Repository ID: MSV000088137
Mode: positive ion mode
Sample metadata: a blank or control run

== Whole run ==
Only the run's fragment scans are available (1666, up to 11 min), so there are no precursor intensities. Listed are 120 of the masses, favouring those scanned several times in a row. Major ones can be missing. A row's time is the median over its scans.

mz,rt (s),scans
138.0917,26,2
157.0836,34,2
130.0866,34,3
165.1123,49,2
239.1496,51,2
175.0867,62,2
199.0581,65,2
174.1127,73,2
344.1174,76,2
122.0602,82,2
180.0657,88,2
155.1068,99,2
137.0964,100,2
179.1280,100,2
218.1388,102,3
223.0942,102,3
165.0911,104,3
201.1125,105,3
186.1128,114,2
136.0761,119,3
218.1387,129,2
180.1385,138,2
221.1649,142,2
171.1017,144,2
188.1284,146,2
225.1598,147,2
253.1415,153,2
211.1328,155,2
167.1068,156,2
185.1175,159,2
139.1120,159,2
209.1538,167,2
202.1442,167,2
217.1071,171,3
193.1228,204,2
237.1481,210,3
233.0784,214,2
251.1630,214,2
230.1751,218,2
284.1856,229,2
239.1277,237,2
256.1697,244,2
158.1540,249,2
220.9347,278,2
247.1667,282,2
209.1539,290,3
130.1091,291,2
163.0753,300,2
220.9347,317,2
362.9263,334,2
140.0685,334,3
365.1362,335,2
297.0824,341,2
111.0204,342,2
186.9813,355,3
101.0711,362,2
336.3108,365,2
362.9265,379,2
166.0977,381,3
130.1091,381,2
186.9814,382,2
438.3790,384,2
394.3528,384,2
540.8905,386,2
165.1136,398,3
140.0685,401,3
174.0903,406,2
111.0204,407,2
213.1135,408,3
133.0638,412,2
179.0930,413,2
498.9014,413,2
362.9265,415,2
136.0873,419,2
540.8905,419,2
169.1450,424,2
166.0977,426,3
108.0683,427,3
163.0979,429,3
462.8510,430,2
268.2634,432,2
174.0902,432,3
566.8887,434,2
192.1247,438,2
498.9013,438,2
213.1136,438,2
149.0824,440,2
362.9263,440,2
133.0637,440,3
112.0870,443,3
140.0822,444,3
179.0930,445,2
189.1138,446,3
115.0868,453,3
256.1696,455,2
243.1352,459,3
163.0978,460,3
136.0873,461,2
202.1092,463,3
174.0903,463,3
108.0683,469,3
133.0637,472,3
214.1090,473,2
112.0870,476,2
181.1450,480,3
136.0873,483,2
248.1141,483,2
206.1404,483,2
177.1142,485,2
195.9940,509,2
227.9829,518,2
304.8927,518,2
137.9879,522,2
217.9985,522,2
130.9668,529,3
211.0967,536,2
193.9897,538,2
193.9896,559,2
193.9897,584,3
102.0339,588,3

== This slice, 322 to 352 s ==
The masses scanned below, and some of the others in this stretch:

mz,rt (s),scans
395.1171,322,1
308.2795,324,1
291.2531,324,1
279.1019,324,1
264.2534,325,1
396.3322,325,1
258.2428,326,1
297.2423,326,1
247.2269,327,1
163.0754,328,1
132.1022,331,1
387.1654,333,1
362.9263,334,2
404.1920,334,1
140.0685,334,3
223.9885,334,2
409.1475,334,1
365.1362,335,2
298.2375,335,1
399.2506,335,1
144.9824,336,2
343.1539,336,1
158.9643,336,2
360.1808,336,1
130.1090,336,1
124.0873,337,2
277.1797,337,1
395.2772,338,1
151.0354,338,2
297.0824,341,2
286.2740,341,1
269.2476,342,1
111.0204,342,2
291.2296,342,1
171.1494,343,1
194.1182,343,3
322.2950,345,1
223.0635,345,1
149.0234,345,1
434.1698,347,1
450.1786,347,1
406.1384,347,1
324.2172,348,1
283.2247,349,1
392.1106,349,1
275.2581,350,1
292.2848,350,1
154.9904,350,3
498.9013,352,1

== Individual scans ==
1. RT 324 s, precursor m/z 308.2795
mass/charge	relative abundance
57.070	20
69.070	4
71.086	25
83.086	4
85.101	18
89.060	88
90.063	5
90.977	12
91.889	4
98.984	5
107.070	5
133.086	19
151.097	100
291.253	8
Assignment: Likely formula C16H34O4 ([M+NH4]+, ion C16H38NO4+). Estimated probability 0.98. Likely class: Organooxygen compounds.
Peaks:
- 57.070 C4H9+
- 71.086 C5H11+
- 83.086 C6H11+
- 85.101 C6H13+
- 107.070 C4H11O3+
- 151.097 C6H15O4+
- 291.253 C16H35O4+ (NH3 lost)
Possible structures for C16H34O4 [M+NH4]+ (probability):
- 2-[2-(2-decoxyethoxy)ethoxy]ethanol, CCCCCCCCCCOCCOCCOCCO, p=49%
- 2-[2-[2-(8-methylnonoxy)ethoxy]ethoxy]ethanol, CC(C)CCCCCCCOCCOCCOCCO, p=14%
- 2-[2-[2-(3-methylnonoxy)ethoxy]ethoxy]ethanol, CCCCCCC(C)CCOCCOCCOCCO, p=6%
- 2-[2-[2-(7-methylnonoxy)ethoxy]ethoxy]ethanol, CCC(C)CCCCCCOCCOCCOCCO, p=4%
- something else, p=27%

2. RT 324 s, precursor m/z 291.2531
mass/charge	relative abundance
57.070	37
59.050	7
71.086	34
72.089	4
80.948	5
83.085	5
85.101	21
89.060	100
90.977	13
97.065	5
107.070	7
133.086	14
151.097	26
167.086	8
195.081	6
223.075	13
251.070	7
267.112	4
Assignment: Comes out with scan 1, and the two masses fit one molecule, C16H34O4, as [M+NH4]+ there and [M+H]+ here. Likely 2-[2-(2-decoxyethoxy)ethoxy]ethanol, CCCCCCCCCCOCCOCCOCCO or a close isomer (C16H34O4, [M+H]+). Estimated probability 0.72.
Peaks:
- 57.070 C4H9+
- 59.050 C3H7O+
- 71.086 C5H11+
- 83.085 C6H11+
- 85.101 C6H13+
- 97.065 C6H9O+
- 107.070 C4H11O3+
- 151.097 C6H15O4+

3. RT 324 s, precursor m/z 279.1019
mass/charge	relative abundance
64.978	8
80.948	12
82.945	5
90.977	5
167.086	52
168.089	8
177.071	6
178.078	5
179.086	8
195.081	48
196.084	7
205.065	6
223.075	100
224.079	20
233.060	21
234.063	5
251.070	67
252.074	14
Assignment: Likely formula C18H14O3 ([M+H]+, ion C18H15O3+). Estimated probability 0.96.
Peaks:
- 167.086 C13H11+
- 177.071 C14H9+
- 179.086 C14H11+
- 195.081 C14H11O+ (C4H4O2 lost)
- 205.065 C15H9O+ (C3H6O2 lost)
- 223.075 C15H11O2+ (C3H4O lost)
- 233.060 C16H9O2+ (C2H6O lost)
- 251.070 C16H11O3+ (C2H4 lost)
Possible structures for C18H14O3 [M+H]+ (probability):
- 2-ethoxy-3-phenylnaphthalene-1,4-dione, CCOC1=C(c2ccccc2)C(=O)c2ccccc2C1=O, p=34%
- 2-ethoxy-6-phenylnaphthalene-1,4-dione, CCOC1=CC(=O)c2cc(-c3ccccc3)ccc2C1=O, p=12%
- 2-(4-ethoxyphenyl)naphthalene-1,4-dione, CCOc1ccc(C2=CC(=O)c3ccccc3C2=O)cc1, p=5%
- 2-ethoxy-5-phenylnaphthalene-1,4-dione, CCOC1=CC(=O)c2c(cccc2-c2ccccc2)C1=O, p=3%
- something else, p=46%

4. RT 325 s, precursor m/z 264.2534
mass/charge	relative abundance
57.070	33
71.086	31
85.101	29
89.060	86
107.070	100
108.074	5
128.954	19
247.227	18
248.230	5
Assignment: Likely formula C14H30O3 ([M+NH4]+, ion C14H34NO3+). Estimated probability 0.95.
Peaks:
- 57.070 C4H9+
- 71.086 C5H11+
- 85.101 C6H13+
- 107.070 C4H11O3+
- 247.227 C14H31O3+ (NH3 lost)
Possible structures for C14H30O3 [M+NH4]+ (probability):
- 2-(2-decoxyethoxy)ethanol, CCCCCCCCCCOCCOCCO, p=24%
- 2-[2-(8-methylnonoxy)ethoxy]ethanol, CC(C)CCCCCCCOCCOCCO, p=8%
- 2-[2-(7-methylnonoxy)ethoxy]ethanol, CCC(C)CCCCCCOCCOCCO, p=4%
- something else, p=64%

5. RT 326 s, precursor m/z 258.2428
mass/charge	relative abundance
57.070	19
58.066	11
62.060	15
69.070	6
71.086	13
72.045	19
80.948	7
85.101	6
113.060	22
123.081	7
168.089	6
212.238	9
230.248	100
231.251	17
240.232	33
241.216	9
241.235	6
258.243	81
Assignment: Ion formula C15H32NO2+; adduct and structure open. Estimated probability 1.00.
Peaks:
- 57.070 C4H9+
- 58.066 C3H8N+
- 62.060 C2H8NO+
- 69.070 C5H9+
- 71.086 C5H11+
- 72.045 C3H6NO+
- 85.101 C6H13+
- 113.060 C6H9O2+
- 123.081 C8H11O+
- 212.238 C14H30N+ (CH2O2 lost)
- 230.248 C14H32NO+ (CO lost)
- 240.232 C15H30NO+ (H2O lost)
- 241.216 C15H29O2+ (NH3 lost)
- 258.243 C15H32NO2+ (precursor)

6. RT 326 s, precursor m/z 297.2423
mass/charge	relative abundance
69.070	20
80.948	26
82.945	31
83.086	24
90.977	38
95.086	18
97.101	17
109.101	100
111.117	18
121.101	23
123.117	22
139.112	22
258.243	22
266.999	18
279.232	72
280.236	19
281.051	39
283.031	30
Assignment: Ion formula C18H33O3+; adduct and structure open. Estimated probability 1.00.
Peaks:
- 69.070 C5H9+
- 83.086 C6H11+
- 95.086 C7H11+
- 97.101 C7H13+
- 109.101 C8H13+
- 111.117 C8H15+
- 121.101 C9H13+
- 123.117 C9H15+
- 139.112 C9H15O+
- 279.232 C18H31O2+ (H2O lost)

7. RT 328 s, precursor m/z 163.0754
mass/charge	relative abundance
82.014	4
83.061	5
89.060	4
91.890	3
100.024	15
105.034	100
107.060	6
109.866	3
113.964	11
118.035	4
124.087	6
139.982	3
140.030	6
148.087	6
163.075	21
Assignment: Ion formula C10H11O2+; adduct and structure open. Estimated probability 0.99.
Peaks:
- 105.034 C7H5O+ (C3H6O lost)
- 163.075 C10H11O2+ (precursor)
Possible structures (probability):
- Benzoylacetone, CC(=O)CC(=O)c1ccccc1 as [M+H]+, p=41%
- Allyl benzoate, C=CCOC(=O)c1ccccc1 as [M+H]+, p=6%
- 3-hydroxypropyl benzoate, O=C(OCCCO)c1ccccc1 as [M+H-H2O]+, p=3%
- something else, p=50%

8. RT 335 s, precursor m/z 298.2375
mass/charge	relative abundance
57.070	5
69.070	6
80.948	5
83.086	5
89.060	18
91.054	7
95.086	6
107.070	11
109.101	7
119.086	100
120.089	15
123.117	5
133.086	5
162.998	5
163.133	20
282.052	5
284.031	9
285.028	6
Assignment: Likely formula C17H28O3 ([M+NH4]+, ion C17H32NO3+). Estimated probability 0.85. Likely class: Benzene and substituted derivatives.
Peaks:
- 57.070 C4H9+
- 69.070 C5H9+
- 83.086 C6H11+
- 91.054 C7H7+
- 95.086 C7H11+
- 107.070 C4H11O3+
- 109.101 C8H13+
- 119.086 C9H11+
- 123.117 C9H15+
- 163.133 C8H19O3+
Possible structures for C17H28O3 [M+NH4]+ (probability):
- CCCCOCCOCCOC(C)(C)c1ccccc1 (in silico), p=14%
- something else, p=86%

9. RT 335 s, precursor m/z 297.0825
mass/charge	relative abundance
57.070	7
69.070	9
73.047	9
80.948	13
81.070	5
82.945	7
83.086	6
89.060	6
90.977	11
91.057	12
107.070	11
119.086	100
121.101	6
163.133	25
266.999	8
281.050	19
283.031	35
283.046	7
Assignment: By mass alone: 107.070 C4H11O3+, 89.060 C4H9O2+, 83.086 C6H11+, 81.070 C6H9+, 69.070 C5H9+, 57.070 C4H9+.

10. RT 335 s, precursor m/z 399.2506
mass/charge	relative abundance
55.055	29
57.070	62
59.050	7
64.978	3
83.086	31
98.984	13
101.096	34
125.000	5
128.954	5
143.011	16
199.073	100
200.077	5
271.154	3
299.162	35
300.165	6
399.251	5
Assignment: [M+H]+ of C18H39O7P: Tri(butoxyethyl)phosphate, CCCCOCCOP(=O)(OCCOCCCC)OCCOCCCC. Estimated probability 0.96.
Peaks:
- 55.055 C4H7+
- 57.070 C4H9+
- 59.050 C3H7O+
- 83.086 C6H11+
- 98.984 H4O4P+
- 101.096 C6H13O+
- 125.000 C2H6O4P+
- 143.011 C2H8O5P+
- 199.073 C6H16O5P+
- 299.162 C12H28O6P+
- 399.251 C18H40O7P+ (precursor)
Possible structures for C18H39O7P [M+H]+ (probability):
- Tri(butoxyethyl)phosphate, CCCCOCCOP(=O)(OCCOCCCC)OCCOCCCC, p=96%
- something else, p=4%

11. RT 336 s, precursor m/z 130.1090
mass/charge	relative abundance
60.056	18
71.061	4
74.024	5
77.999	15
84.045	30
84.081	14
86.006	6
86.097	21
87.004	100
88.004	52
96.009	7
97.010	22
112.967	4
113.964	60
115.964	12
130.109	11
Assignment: Likely formula C4H11N5 ([M+H]+, ion C4H12N5+). Some main peaks are unassigned, so the spectrum may be mixed.

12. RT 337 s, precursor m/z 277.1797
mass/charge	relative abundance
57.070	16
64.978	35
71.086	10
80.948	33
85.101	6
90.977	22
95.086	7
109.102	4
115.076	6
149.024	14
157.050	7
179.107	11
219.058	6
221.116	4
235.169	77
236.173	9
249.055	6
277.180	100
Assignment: Ion formula C17H25O3+; adduct and structure open. Estimated probability 0.90.
Peaks:
- 57.070 C4H9+
- 71.086 C5H11+
- 85.101 C6H13+
- 95.086 C7H11+
- 109.102 C8H13+
- 115.076 C6H11O2+
- 149.024 C8H5O3+
- 179.107 C11H15O2+ (C6H10O lost)
- 221.116 C13H17O3+ (C4H8 lost)
- 235.169 C15H23O2+ (C2H2O lost)
- 277.180 C17H25O3+ (precursor)
Possible structures for C17H24O3 [M+H]+ (probability):
- (3,6-ditert-butyl-2-formylphenyl) acetate, CC(=O)Oc1c(C(C)(C)C)ccc(C(C)(C)C)c1C=O, p=5%
- (2,4-ditert-butyl-6-formylphenyl) acetate, CC(=O)Oc1c(C=O)cc(C(C)(C)C)cc1C(C)(C)C, p=4%
- C=C(C)Cc1c(O)cc(C(C)(C)C)c(OC(C)=O)c1C, p=3%
- something else, p=88%

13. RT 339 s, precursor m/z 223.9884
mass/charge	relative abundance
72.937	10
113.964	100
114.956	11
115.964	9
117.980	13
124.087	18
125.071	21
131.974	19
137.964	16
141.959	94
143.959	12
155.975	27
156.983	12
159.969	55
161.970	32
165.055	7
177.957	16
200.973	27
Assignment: Likely inorganic or metal-containing ion. Estimated probability 0.80.

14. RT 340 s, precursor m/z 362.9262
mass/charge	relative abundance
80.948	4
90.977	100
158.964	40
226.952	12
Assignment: Likely salt cluster ion. Estimated probability 0.94.

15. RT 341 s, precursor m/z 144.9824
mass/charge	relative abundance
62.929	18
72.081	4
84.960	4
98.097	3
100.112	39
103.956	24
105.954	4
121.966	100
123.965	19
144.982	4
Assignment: Likely inorganic or metal-containing ion. Estimated probability 0.80.

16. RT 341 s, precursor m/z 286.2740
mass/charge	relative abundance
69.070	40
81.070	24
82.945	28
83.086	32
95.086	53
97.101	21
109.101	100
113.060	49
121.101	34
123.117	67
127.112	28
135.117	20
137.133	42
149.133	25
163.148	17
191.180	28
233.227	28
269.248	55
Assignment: Likely formula C17H32O2 ([M+NH4]+, ion C17H36NO2+). Estimated probability 0.94.
Peaks:
- 69.070 C5H9+
- 81.070 C6H9+
- 83.086 C6H11+
- 95.086 C7H11+
- 97.101 C7H13+
- 109.101 C8H13+
- 113.060 C6H9O2+
- 121.101 C9H13+
- 123.117 C9H15+
- 127.112 C8H15O+
- 135.117 C10H15+
- 137.133 C10H17+
- 149.133 C11H17+
- 191.180 C14H23+
- 233.227 C17H29+ (2 H2O + NH3 lost)
- 269.248 C17H33O2+ (NH3 lost)

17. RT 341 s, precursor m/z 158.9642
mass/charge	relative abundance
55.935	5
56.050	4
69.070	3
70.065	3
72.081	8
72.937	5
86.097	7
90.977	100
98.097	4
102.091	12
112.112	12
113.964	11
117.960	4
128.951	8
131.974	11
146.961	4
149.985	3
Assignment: Likely salt cluster ion. This scan alone may not settle the call. Estimated probability 0.78.

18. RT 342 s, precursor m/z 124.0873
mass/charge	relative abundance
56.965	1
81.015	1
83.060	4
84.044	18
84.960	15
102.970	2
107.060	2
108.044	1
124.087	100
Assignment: Ion formula probably C6H10N3+. The call may need more than this one scan.

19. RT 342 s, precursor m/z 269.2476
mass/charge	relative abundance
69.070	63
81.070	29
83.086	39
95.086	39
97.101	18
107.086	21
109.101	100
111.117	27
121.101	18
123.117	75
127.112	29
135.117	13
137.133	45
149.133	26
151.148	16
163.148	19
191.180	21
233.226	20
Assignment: Elutes with scan 16, and the two masses fit one molecule, C17H32O2, as [M+NH4]+ there and [M+H]+ here. That would make the ion C17H33O2+.
Peaks:
- 69.070 C5H9+
- 81.070 C6H9+
- 83.086 C6H11+
- 95.086 C7H11+
- 97.101 C7H13+
- 107.086 C8H11+
- 109.101 C8H13+
- 111.117 C8H15+
- 121.101 C9H13+
- 123.117 C9H15+
- 127.112 C8H15O+
- 135.117 C10H15+
- 137.133 C10H17+
- 151.148 C11H19+
- 191.180 C14H23+
- 233.226 C17H29+ (2 H2O lost)

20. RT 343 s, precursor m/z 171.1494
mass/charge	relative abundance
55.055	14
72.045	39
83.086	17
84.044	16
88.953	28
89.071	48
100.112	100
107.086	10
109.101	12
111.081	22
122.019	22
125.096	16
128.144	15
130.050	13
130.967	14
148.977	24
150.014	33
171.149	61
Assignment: Likely formula C9H18N2O ([M+H]+, ion C9H19N2O+). Estimated probability 0.95.
Peaks:
- 55.055 C4H7+
- 72.045 C3H6NO+ (C6H13N lost)
- 83.086 C6H11+ (C3H8N2O lost)
- 84.044 C4H6NO+ (C5H13N lost)
- 89.071 C3H9N2O+ (C6H10 lost)
- 100.112 C6H14N+ (C3H5NO lost)
- 107.086 C8H11+
- 109.101 C8H13+ (CH6N2O lost)
- 111.081 C7H11O+ (C2H8N2 lost)
- 125.096 C8H13O+ (CH6N2 lost)
- 128.144 C8H18N+ (HNCO lost)
- 171.149 C9H19N2O+ (precursor)

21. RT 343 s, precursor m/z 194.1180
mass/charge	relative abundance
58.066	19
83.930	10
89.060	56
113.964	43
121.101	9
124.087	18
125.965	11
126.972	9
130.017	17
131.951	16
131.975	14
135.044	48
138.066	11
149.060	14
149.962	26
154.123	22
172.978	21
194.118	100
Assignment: Ion formula C11H16NO2+; adduct and structure open. This scan alone may not settle the call.

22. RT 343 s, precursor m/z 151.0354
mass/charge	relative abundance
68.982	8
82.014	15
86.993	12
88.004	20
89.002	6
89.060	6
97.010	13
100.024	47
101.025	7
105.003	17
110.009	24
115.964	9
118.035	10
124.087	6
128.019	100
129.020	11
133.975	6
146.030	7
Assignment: Probably not a sample metabolite as such: magnesium adduct ion, MgC5H7N2O2+. This scan alone may not settle the call. Estimated probability 0.77.

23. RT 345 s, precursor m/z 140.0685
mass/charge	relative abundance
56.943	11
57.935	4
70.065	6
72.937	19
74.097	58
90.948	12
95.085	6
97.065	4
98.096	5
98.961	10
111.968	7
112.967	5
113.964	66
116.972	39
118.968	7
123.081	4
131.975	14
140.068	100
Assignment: By mass alone: 70.065 C4H8N+.

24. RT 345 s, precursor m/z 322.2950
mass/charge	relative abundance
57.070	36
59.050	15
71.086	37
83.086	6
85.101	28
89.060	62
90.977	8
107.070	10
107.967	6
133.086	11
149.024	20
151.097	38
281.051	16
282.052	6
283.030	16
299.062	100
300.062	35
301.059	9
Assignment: By mass alone: 107.070 C4H11O3+, 89.060 C4H9O2+, 85.101 C6H13+, 83.086 C6H11+, 71.086 C5H11+, 59.050 C3H7O+, 57.070 C4H9+.

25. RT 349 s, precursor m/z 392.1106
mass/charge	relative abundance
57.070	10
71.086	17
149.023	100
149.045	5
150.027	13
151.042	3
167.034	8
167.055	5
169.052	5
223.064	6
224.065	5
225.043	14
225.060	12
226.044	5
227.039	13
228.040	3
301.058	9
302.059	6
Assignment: By mass alone: 71.086 C5H11+, 57.070 C4H9+.

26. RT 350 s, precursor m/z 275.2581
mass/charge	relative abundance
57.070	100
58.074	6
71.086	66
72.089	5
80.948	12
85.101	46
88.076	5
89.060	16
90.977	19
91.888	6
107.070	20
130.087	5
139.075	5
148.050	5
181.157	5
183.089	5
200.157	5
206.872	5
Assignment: Likely formula C16H34O3 ([M+H]+, ion C16H35O3+). Estimated probability 0.93.
Peaks:
- 57.070 C4H9+
- 71.086 C5H11+
- 85.101 C6H13+
- 107.070 C4H11O3+

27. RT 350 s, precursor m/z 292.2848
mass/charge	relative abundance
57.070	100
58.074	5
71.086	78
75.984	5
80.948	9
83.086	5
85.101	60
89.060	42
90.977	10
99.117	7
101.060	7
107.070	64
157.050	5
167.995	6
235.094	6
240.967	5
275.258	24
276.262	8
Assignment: Comes out with scan 26, and the two masses fit one molecule, C16H34O3, as [M+H]+ there and [M+NH4]+ here. Likely 2-(2-dodecoxyethoxy)ethanol, CCCCCCCCCCCCOCCOCCO or a close isomer (C16H34O3, [M+NH4]+). Estimated probability 0.74. Likely class: Organooxygen compounds.
Peaks:
- 57.070 C4H9+
- 71.086 C5H11+
- 83.086 C6H11+
- 85.101 C6H13+
- 99.117 C7H15+
- 101.060 C5H9O2+
- 107.070 C4H11O3+
- 275.258 C16H35O3+ (NH3 lost)

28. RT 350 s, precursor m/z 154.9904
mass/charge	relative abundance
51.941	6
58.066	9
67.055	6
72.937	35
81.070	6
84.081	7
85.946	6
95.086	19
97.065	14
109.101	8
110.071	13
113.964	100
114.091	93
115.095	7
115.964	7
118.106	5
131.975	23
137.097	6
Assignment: Probably not a sample metabolite as such: iron adduct ion, FeC4H7N2O+. Estimated probability 0.96.

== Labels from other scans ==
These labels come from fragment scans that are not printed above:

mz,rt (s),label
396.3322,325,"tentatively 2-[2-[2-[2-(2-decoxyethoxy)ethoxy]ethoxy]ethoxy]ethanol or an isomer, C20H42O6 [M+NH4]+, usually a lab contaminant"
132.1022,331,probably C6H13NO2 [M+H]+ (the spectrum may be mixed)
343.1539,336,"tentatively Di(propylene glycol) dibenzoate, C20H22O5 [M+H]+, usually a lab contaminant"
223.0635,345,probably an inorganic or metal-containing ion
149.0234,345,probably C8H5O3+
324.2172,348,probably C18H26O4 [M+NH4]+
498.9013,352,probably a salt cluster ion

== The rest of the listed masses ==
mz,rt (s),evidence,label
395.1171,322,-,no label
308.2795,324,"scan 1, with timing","probably [M+NH4]+ of the molecule that gives 291.2531 (likely 2-[2-(2-decoxyethoxy)ethoxy]ethanol or an isomer), usually a lab contaminant"
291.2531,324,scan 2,"likely 2-[2-(2-decoxyethoxy)ethoxy]ethanol or an isomer, C16H34O4 [M+H]+, usually a lab contaminant"
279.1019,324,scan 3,probably C18H14O3 [M+H]+
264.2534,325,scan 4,probably C14H30O3 [M+NH4]+
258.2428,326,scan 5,C15H32NO2+
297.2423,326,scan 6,C18H33O3+
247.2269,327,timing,probably [M+H]+ of the molecule that gives 264.2534 (C14H30O3)
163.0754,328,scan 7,C10H11O2+
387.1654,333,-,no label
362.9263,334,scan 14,probably a salt cluster ion
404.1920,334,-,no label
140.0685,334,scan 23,no label
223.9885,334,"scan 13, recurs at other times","probably an inorganic or metal-containing ion (perhaps background, or a peak's tail)"
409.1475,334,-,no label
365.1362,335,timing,"probably [M+Na]+ of the molecule that gives 343.1539 (tentatively Di(propylene glycol) dibenzoate), usually a lab contaminant"
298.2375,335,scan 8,probably C17H28O3 [M+NH4]+
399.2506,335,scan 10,"Tri(butoxyethyl)phosphate, C18H39O7P [M+H]+, usually a lab contaminant"
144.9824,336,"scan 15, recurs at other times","probably an inorganic or metal-containing ion (perhaps background, or a peak's tail)"
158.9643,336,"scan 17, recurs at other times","probably a salt cluster ion (perhaps background, or a peak's tail)"
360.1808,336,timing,"probably [M+NH4]+ of the molecule that gives 343.1539 (tentatively Di(propylene glycol) dibenzoate), usually a lab contaminant"
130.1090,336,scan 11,probably C4H11N5 [M+H]+ (the spectrum may be mixed)
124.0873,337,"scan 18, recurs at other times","tentatively C6H10N3+ (perhaps background, or a peak's tail)"
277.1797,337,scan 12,C17H25O3+
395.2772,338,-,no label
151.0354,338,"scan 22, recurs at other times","probably a magnesium adduct ion (perhaps background, or a peak's tail)"
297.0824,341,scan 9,no label
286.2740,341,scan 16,probably C17H32O2 [M+NH4]+
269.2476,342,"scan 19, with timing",probably [M+H]+ of the molecule that gives 286.2740 (C17H32O2)
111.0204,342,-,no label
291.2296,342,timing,probably [M+Na]+ of the molecule that gives 286.2740 (C17H32O2)
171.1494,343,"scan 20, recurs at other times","probably C9H18N2O [M+H]+ (perhaps background, or a peak's tail)"
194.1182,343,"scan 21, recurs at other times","probably C11H16NO2+ (perhaps background, or a peak's tail)"
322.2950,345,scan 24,no label
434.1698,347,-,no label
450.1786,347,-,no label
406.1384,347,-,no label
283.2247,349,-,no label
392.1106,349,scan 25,no label
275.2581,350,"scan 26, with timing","probably [M+H]+ of the molecule that gives 292.2848 (likely 2-(2-dodecoxyethoxy)ethanol or an isomer), usually a lab contaminant"
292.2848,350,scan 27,"likely 2-(2-dodecoxyethoxy)ethanol or an isomer, C16H34O3 [M+NH4]+, usually a lab contaminant"
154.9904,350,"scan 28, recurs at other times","probably an iron adduct ion (perhaps background, or a peak's tail)"

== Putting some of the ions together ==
- At 324 s, 2 masses probably come from one molecule, likely 2-[2-(2-decoxyethoxy)ethoxy]ethanol or an isomer (C16H34O4), usually a lab contaminant: 291.2531 [M+H]+ and 308.2795 [M+NH4]+.
- At 325 s, 2 masses probably come from one molecule, C14H30O3: 264.2534 [M+NH4]+ and 247.2269 [M+H]+.
- At 336 s, 3 masses probably come from one molecule, tentatively Di(propylene glycol) dibenzoate (C20H22O5), usually a lab contaminant: 343.1539 [M+H]+, 365.1362 [M+Na]+ and 360.1808 [M+NH4]+.
- At 341 s, 3 masses probably come from one molecule, C17H32O2: 286.2740 [M+NH4]+, 269.2476 [M+H]+ and 291.2296 [M+Na]+.
- At 350 s, 2 masses probably come from one molecule, likely 2-(2-dodecoxyethoxy)ethanol or an isomer (C16H34O3), usually a lab contaminant: 292.2848 [M+NH4]+ and 275.2581 [M+H]+.